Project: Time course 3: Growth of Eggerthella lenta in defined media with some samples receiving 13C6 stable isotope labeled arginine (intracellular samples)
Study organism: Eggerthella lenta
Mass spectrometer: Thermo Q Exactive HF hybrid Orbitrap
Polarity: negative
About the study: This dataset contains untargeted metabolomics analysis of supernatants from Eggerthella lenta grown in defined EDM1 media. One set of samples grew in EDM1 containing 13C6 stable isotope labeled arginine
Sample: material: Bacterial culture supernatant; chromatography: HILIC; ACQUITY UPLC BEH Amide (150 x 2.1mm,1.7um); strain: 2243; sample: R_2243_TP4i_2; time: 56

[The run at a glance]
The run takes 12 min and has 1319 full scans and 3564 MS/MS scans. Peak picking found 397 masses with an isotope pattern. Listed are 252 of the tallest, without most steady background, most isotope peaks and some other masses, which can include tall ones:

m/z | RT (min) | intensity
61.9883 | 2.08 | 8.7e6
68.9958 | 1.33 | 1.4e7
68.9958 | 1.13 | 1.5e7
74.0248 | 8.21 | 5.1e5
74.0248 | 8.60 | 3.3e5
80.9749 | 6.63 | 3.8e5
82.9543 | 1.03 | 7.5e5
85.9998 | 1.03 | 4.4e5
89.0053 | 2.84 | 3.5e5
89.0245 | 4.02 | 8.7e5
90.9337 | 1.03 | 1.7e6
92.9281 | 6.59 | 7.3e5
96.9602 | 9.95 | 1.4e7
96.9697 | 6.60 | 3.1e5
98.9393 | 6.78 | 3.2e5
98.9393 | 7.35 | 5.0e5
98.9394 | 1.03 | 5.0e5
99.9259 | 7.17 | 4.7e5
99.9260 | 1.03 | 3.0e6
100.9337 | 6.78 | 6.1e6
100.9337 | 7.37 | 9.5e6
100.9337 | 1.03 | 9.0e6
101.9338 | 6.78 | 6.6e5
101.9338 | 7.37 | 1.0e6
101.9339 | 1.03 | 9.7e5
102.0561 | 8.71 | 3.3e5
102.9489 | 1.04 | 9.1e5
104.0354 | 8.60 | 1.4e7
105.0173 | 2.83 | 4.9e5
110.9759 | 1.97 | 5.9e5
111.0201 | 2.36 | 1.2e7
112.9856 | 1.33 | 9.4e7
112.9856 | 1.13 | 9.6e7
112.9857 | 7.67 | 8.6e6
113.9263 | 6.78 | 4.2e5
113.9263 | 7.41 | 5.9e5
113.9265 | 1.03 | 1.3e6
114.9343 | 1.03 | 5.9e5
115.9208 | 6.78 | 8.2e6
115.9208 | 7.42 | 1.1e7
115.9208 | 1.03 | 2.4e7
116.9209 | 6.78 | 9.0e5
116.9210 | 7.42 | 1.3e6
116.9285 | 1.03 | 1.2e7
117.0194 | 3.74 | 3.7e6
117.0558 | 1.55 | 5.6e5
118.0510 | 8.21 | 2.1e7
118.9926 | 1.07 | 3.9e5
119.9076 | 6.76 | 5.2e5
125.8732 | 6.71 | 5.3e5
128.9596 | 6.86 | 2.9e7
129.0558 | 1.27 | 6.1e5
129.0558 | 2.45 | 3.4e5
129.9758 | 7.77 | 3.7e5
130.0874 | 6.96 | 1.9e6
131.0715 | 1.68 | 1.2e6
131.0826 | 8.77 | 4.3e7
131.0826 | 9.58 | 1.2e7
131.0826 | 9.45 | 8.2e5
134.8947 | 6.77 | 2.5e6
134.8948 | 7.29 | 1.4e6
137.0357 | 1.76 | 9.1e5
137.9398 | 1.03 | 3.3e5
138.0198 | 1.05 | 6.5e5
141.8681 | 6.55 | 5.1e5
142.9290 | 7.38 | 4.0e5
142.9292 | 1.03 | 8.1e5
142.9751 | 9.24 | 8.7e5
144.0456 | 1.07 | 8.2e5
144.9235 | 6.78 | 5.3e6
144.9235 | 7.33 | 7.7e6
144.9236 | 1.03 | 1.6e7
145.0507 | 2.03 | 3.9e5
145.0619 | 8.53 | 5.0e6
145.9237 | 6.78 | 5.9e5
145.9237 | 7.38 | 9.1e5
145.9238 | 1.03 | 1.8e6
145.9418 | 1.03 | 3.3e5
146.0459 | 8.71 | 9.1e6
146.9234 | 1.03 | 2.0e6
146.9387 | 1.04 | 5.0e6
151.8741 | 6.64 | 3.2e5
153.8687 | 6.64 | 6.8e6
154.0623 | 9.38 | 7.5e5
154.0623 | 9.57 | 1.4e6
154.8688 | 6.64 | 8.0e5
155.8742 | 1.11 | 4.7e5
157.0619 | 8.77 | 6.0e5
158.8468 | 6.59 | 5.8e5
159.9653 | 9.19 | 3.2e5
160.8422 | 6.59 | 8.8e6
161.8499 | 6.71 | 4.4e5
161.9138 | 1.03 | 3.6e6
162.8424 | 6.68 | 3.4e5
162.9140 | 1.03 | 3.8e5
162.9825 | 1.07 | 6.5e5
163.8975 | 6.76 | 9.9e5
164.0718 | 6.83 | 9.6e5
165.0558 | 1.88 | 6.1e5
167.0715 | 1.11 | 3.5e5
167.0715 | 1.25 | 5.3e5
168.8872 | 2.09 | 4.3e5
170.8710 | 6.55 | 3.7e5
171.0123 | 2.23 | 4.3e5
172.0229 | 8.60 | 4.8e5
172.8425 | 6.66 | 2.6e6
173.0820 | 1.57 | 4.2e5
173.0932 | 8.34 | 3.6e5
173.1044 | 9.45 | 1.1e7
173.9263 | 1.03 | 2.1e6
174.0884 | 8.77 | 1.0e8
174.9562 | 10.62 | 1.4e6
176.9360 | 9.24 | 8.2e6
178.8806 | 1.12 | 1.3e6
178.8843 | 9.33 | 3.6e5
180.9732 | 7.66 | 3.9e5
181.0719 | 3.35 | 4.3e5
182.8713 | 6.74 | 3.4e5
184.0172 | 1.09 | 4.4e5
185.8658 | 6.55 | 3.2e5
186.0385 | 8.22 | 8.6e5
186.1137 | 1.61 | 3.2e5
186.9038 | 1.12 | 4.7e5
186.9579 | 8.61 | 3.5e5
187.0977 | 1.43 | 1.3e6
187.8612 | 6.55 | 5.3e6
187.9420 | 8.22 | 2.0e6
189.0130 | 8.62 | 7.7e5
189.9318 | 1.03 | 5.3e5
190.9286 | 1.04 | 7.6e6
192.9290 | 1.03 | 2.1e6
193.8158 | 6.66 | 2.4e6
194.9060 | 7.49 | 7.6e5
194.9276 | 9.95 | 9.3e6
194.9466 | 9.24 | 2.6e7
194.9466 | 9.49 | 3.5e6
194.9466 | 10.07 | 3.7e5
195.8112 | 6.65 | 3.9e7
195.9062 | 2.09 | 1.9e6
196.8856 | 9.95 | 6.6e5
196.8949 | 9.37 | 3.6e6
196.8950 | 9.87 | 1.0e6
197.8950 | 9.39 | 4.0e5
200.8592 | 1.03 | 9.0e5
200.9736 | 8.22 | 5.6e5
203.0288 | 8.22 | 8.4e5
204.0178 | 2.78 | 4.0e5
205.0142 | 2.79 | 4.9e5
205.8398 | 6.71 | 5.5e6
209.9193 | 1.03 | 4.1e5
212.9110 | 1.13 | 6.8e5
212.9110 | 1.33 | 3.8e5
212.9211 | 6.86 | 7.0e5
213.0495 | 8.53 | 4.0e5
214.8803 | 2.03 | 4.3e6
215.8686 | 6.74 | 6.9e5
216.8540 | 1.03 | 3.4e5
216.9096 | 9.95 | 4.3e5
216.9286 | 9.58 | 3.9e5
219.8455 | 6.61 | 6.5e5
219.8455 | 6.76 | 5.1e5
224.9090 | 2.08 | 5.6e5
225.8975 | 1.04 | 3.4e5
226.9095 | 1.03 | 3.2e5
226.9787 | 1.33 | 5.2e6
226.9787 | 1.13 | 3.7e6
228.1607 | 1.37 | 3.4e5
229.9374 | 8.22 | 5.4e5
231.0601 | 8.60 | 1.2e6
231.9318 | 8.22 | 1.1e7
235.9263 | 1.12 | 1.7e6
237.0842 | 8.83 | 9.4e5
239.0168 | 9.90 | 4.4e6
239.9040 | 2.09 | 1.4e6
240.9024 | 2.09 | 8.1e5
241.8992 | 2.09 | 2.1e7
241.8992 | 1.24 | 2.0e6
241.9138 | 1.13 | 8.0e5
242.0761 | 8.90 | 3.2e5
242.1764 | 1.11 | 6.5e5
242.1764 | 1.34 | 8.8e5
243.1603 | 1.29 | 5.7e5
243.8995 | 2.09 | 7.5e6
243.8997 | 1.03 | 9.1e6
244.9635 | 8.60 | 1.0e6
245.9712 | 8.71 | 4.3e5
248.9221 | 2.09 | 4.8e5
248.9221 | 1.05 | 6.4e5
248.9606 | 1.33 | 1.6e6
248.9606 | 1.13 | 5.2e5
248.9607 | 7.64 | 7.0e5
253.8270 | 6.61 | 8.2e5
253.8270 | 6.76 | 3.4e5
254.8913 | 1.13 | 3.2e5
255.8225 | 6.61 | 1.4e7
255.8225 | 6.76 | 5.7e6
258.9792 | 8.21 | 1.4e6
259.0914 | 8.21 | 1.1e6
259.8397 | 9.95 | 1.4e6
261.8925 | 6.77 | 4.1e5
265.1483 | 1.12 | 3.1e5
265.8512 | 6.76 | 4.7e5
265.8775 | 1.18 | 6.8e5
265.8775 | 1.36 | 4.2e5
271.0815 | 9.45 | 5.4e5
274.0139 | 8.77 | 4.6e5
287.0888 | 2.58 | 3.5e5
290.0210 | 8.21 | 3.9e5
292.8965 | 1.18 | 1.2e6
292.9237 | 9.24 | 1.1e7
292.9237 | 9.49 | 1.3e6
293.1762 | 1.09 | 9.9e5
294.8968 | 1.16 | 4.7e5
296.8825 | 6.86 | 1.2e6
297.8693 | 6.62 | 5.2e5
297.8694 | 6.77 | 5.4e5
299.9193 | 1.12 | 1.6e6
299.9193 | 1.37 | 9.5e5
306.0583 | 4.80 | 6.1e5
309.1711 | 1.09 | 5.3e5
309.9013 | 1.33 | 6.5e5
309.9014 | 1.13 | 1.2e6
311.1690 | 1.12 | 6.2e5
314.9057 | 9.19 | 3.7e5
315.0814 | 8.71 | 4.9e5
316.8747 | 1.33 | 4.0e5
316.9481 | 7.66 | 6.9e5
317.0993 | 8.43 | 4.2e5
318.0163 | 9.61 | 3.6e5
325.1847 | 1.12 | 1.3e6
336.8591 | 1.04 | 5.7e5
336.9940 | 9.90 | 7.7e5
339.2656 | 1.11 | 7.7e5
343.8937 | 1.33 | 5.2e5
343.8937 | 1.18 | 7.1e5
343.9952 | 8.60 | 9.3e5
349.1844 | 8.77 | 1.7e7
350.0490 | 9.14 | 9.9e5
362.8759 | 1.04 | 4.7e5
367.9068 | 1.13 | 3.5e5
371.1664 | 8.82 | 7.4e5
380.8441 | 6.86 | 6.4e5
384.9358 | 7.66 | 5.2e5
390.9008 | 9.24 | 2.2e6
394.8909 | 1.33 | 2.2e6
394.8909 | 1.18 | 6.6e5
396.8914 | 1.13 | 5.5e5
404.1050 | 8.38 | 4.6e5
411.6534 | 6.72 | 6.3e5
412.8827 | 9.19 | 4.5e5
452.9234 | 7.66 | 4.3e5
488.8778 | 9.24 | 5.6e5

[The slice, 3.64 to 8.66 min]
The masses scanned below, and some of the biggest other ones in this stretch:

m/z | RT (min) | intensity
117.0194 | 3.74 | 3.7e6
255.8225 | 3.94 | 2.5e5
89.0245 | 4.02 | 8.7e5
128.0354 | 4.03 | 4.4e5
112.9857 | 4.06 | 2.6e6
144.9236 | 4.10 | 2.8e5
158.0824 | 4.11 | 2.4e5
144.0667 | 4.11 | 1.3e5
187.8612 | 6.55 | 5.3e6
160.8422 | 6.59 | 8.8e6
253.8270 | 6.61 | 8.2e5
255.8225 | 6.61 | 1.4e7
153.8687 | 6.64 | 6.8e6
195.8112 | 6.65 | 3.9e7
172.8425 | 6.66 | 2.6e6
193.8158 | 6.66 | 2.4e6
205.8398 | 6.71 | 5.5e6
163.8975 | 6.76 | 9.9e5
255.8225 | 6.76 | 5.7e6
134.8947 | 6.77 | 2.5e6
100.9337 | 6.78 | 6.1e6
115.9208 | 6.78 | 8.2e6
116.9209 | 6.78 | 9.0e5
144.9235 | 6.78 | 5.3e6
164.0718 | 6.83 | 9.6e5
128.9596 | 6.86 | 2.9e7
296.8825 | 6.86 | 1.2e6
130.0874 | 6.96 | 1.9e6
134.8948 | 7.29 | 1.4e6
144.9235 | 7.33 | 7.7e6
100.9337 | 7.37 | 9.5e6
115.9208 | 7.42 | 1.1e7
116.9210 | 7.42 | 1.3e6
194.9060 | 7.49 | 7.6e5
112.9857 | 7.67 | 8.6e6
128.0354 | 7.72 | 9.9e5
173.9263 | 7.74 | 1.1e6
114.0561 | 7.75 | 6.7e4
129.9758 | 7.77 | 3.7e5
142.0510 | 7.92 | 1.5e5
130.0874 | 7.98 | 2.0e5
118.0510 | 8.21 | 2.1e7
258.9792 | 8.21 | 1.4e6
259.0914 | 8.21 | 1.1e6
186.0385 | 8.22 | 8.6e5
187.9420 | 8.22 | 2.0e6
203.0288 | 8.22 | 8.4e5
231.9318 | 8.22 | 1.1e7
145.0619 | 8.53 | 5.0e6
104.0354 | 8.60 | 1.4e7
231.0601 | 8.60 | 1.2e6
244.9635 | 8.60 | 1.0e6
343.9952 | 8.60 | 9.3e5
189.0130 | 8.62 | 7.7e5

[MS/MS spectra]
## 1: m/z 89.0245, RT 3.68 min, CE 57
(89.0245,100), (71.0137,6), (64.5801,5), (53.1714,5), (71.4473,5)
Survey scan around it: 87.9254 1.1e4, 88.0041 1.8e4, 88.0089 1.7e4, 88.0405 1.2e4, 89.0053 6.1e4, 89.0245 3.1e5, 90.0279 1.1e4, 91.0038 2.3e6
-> Composition C3H5O3-; not identified further. A better scan would help confirm this.

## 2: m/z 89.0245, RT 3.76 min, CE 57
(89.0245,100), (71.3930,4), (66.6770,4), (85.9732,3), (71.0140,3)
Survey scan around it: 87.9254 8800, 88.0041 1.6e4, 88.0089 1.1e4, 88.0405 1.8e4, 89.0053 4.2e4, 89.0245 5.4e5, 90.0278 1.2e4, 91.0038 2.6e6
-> Composition C3H5O3-; not identified further. A better scan would help confirm this.

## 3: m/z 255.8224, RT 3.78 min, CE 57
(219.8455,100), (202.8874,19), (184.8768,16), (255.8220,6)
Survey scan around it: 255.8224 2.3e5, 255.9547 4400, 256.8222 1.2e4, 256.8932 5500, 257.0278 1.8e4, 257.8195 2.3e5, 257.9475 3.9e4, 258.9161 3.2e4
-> Reads as inorganic or metal-containing ion.

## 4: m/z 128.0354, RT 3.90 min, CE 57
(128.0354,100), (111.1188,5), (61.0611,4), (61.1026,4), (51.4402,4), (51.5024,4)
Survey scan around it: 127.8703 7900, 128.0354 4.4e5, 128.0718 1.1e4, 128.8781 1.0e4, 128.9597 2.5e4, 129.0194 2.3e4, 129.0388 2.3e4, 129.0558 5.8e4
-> Tentative composition C5H6NO3-. A better scan would help confirm this.

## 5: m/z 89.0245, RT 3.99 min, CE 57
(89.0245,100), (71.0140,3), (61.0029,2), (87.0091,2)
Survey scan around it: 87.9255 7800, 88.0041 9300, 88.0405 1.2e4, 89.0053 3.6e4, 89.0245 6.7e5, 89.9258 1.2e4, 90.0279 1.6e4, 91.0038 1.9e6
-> Tentative composition C3H5O3-.

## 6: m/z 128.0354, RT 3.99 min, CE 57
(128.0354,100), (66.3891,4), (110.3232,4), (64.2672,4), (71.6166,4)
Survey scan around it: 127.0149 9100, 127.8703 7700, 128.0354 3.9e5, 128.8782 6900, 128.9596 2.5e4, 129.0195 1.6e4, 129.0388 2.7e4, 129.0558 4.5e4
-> Tentative composition C5H6NO3-. A better scan would help confirm this.

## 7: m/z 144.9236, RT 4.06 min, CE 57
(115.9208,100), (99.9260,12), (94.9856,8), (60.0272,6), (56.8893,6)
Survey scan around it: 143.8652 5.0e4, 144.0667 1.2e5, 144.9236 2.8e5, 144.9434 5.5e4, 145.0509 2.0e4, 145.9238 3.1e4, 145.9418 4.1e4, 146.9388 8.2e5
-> Reads as inorganic or metal-containing ion. A better scan would help confirm this.

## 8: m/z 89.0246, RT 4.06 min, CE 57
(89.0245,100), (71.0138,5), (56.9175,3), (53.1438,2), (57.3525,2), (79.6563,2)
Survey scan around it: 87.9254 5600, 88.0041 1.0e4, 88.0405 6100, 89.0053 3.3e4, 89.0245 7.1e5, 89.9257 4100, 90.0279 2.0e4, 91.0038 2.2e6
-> C3H5O3-; most likely C3H6O3 as [M-H]-. No structure assigned.

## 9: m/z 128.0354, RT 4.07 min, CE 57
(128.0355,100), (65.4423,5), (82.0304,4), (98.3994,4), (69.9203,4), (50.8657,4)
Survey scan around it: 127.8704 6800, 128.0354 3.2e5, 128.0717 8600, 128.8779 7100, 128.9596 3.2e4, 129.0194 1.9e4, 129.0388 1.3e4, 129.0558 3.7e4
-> Composition C5H6NO3-; not identified further. A better scan would help confirm this.

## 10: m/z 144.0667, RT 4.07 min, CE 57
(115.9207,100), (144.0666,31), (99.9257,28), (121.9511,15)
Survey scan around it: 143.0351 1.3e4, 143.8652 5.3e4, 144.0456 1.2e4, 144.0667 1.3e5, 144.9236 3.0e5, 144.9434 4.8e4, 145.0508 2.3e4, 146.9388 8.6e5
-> Composition C6H10NO3-; not identified further. A better scan would help confirm this. Much of the strong signal is not assigned to this ion.

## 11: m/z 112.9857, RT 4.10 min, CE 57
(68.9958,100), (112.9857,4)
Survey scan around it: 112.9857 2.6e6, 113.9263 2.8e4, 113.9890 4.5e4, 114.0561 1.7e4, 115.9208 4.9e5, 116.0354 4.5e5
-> [M-H]- of C2HF3O2; best candidate, uncertain: Trifluoroacetic acid, O=C(O)C(F)(F)F. Class: Carboxylic acids and derivatives. A better scan would help confirm this.
Chance of each structure for C2HF3O2 [M-H]-: Trifluoroacetic acid, O=C(O)C(F)(F)F 64%; 2,2-difluoro-2-hydroxyacetyl fluoride, O=C(F)C(O)(F)F 3%; other 33%
Peaks: 68.9958: CF3-; 112.9857: C2F3O2- (precursor)

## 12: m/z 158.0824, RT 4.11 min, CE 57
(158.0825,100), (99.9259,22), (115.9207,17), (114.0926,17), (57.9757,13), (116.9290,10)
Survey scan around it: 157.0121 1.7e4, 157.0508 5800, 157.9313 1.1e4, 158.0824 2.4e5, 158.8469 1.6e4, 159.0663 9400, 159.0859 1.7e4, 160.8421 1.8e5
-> Reads as inorganic or metal-containing ion.

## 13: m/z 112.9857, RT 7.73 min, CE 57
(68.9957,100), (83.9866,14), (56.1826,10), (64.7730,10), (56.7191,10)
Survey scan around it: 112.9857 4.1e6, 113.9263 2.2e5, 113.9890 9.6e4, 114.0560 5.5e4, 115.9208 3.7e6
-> [M-H]- of C2HF3O2; best candidate, uncertain: Trifluoroacetic acid, O=C(O)C(F)(F)F. A better scan would help confirm this.
Chance of each structure for C2HF3O2 [M-H]-: Trifluoroacetic acid, O=C(O)C(F)(F)F 63%; 2,2-difluoro-2-hydroxyacetyl fluoride, O=C(F)C(O)(F)F 6%; 3,3,4-trifluorodioxetane, FC1OOC1(F)F 3%; other 28%
Peaks: 68.9957: CF3-

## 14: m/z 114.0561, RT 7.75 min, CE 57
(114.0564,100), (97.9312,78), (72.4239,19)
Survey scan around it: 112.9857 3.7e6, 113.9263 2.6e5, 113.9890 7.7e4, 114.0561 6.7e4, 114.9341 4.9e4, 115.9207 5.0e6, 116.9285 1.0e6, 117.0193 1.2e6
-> Composition C5H8NO2-; not identified further. Another ion of the same compound would help confirm this. The spectrum may be mixed.

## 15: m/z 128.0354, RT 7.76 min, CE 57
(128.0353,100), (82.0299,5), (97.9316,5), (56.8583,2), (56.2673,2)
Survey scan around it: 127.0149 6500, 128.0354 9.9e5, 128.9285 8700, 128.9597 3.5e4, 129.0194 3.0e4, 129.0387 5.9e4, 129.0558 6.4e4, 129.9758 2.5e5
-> Composition C5H6NO3-; not identified further. A better scan would help confirm this.

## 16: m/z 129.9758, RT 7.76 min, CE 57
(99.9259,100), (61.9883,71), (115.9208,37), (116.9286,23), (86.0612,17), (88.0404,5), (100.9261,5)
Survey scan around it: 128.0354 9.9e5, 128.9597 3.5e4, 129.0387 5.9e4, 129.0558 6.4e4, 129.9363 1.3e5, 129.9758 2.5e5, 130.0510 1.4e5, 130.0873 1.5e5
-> No confident match or formula. The spectrum may be mixed.

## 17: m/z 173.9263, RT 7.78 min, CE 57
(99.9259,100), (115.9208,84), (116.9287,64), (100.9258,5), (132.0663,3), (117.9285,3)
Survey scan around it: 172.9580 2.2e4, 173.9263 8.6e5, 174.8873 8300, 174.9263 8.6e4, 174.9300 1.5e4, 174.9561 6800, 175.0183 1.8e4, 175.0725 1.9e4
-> Reads as metal adduct ion.

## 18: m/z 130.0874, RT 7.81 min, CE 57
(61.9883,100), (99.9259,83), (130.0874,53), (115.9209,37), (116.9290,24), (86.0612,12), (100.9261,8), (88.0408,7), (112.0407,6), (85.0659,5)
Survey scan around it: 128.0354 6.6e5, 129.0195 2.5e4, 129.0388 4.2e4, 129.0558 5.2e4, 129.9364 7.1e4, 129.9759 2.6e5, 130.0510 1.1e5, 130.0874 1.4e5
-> Tentative composition C6H12NO2-. Much of the strong signal is not assigned to this ion. The spectrum may be mixed.

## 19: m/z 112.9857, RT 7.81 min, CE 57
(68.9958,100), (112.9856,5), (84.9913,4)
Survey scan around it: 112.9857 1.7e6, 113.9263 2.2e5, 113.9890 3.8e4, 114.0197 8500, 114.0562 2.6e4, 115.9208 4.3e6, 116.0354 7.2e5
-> [M-H]- of C2HF3O2, probably Trifluoroacetic acid, O=C(O)C(F)(F)F. Class: Carboxylic acids and derivatives.
Chance of each structure for C2HF3O2 [M-H]-: Trifluoroacetic acid, O=C(O)C(F)(F)F 81%; other 19%
Peaks: 68.9958: CF3-; 84.9913: CF3O-; 112.9856: C2F3O2- (precursor)

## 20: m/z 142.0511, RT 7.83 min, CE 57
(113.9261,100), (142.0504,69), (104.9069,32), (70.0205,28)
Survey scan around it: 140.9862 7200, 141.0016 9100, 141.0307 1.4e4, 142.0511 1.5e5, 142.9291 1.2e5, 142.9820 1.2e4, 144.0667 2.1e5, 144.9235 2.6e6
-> Tentative composition C6H8NO3-. Much of the strong signal is not assigned to this ion.

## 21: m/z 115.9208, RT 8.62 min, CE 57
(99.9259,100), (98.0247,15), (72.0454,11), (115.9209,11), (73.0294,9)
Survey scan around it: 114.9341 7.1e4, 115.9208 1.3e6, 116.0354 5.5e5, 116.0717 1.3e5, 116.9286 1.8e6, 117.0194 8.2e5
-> Unassigned.

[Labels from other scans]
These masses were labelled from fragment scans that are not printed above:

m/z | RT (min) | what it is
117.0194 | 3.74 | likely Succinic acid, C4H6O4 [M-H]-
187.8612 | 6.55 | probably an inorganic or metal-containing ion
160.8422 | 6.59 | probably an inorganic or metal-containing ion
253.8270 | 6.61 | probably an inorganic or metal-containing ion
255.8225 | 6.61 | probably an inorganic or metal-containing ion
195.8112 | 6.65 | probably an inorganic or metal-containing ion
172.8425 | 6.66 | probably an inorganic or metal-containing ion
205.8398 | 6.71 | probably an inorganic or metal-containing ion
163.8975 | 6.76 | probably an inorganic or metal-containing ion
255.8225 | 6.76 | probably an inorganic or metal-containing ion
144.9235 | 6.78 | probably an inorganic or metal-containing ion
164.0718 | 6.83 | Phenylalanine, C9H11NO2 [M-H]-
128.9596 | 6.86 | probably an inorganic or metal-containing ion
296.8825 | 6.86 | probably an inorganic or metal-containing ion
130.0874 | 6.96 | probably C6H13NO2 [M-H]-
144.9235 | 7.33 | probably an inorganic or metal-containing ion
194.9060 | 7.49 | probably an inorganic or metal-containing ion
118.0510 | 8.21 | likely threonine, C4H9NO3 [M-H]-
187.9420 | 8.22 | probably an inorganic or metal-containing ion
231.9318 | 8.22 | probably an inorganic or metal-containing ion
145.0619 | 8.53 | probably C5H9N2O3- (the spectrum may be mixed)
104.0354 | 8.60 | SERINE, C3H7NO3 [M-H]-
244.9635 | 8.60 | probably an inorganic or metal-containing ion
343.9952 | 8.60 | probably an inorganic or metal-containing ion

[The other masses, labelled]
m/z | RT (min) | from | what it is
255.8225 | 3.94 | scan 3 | probably an inorganic or metal-containing ion
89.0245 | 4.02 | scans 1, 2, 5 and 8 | probably C3H6O3 [M-H]-
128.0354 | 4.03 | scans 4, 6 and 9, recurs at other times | tentatively C5H6NO3- (perhaps background, or a peak's tail)
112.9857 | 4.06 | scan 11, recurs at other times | tentatively Trifluoroacetic acid, C2HF3O2 [M-H]-, usually a lab contaminant (perhaps background, or a peak's tail)
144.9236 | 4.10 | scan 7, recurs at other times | probably an inorganic or metal-containing ion (perhaps background, or a peak's tail)
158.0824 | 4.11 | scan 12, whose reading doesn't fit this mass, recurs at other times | unknown (perhaps background, or a peak's tail)
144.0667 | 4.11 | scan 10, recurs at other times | probably C6H10NO3- (the spectrum may be mixed) (perhaps background, or a peak's tail)
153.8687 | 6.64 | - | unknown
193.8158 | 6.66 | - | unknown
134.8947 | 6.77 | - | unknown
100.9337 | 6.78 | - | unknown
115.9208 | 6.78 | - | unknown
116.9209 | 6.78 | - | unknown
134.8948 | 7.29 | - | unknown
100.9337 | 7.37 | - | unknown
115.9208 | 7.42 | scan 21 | unknown
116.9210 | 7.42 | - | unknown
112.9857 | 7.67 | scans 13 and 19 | likely Trifluoroacetic acid, C2HF3O2 [M-H]-, usually a lab contaminant
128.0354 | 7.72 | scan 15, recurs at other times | probably C5H6NO3- (perhaps background, or a peak's tail)
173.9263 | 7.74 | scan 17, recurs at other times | probably a metal adduct ion (perhaps background, or a peak's tail)
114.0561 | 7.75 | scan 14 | probably C5H8NO2- (the spectrum may be mixed)
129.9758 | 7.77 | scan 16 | unknown
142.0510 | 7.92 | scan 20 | tentatively C6H8NO3- (the spectrum may be mixed)
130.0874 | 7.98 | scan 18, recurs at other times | tentatively C6H12NO2- (the spectrum may be mixed) (perhaps background, or a peak's tail)
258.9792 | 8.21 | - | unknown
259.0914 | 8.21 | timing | probably [2M+Na-2H]- of the molecule that gives 118.0510 (likely threonine)
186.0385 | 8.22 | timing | probably [M-H+HCOONa]- of the molecule that gives 118.0510 (likely threonine)
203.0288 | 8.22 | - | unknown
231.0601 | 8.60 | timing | probably [2M+Na-2H]- of the molecule that gives 104.0354 (SERINE)
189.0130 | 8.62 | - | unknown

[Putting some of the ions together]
- At 8.21 min, 3 masses probably come from one molecule, likely threonine (C4H9NO3): 118.0510 [M-H]-, 186.0385 [M-H+HCOONa]- and 259.0914 [2M+Na-2H]-.
- At 8.60 min, 2 masses probably come from one molecule, SERINE (C3H7NO3): 104.0354 [M-H]- and 231.0601 [2M+Na-2H]-.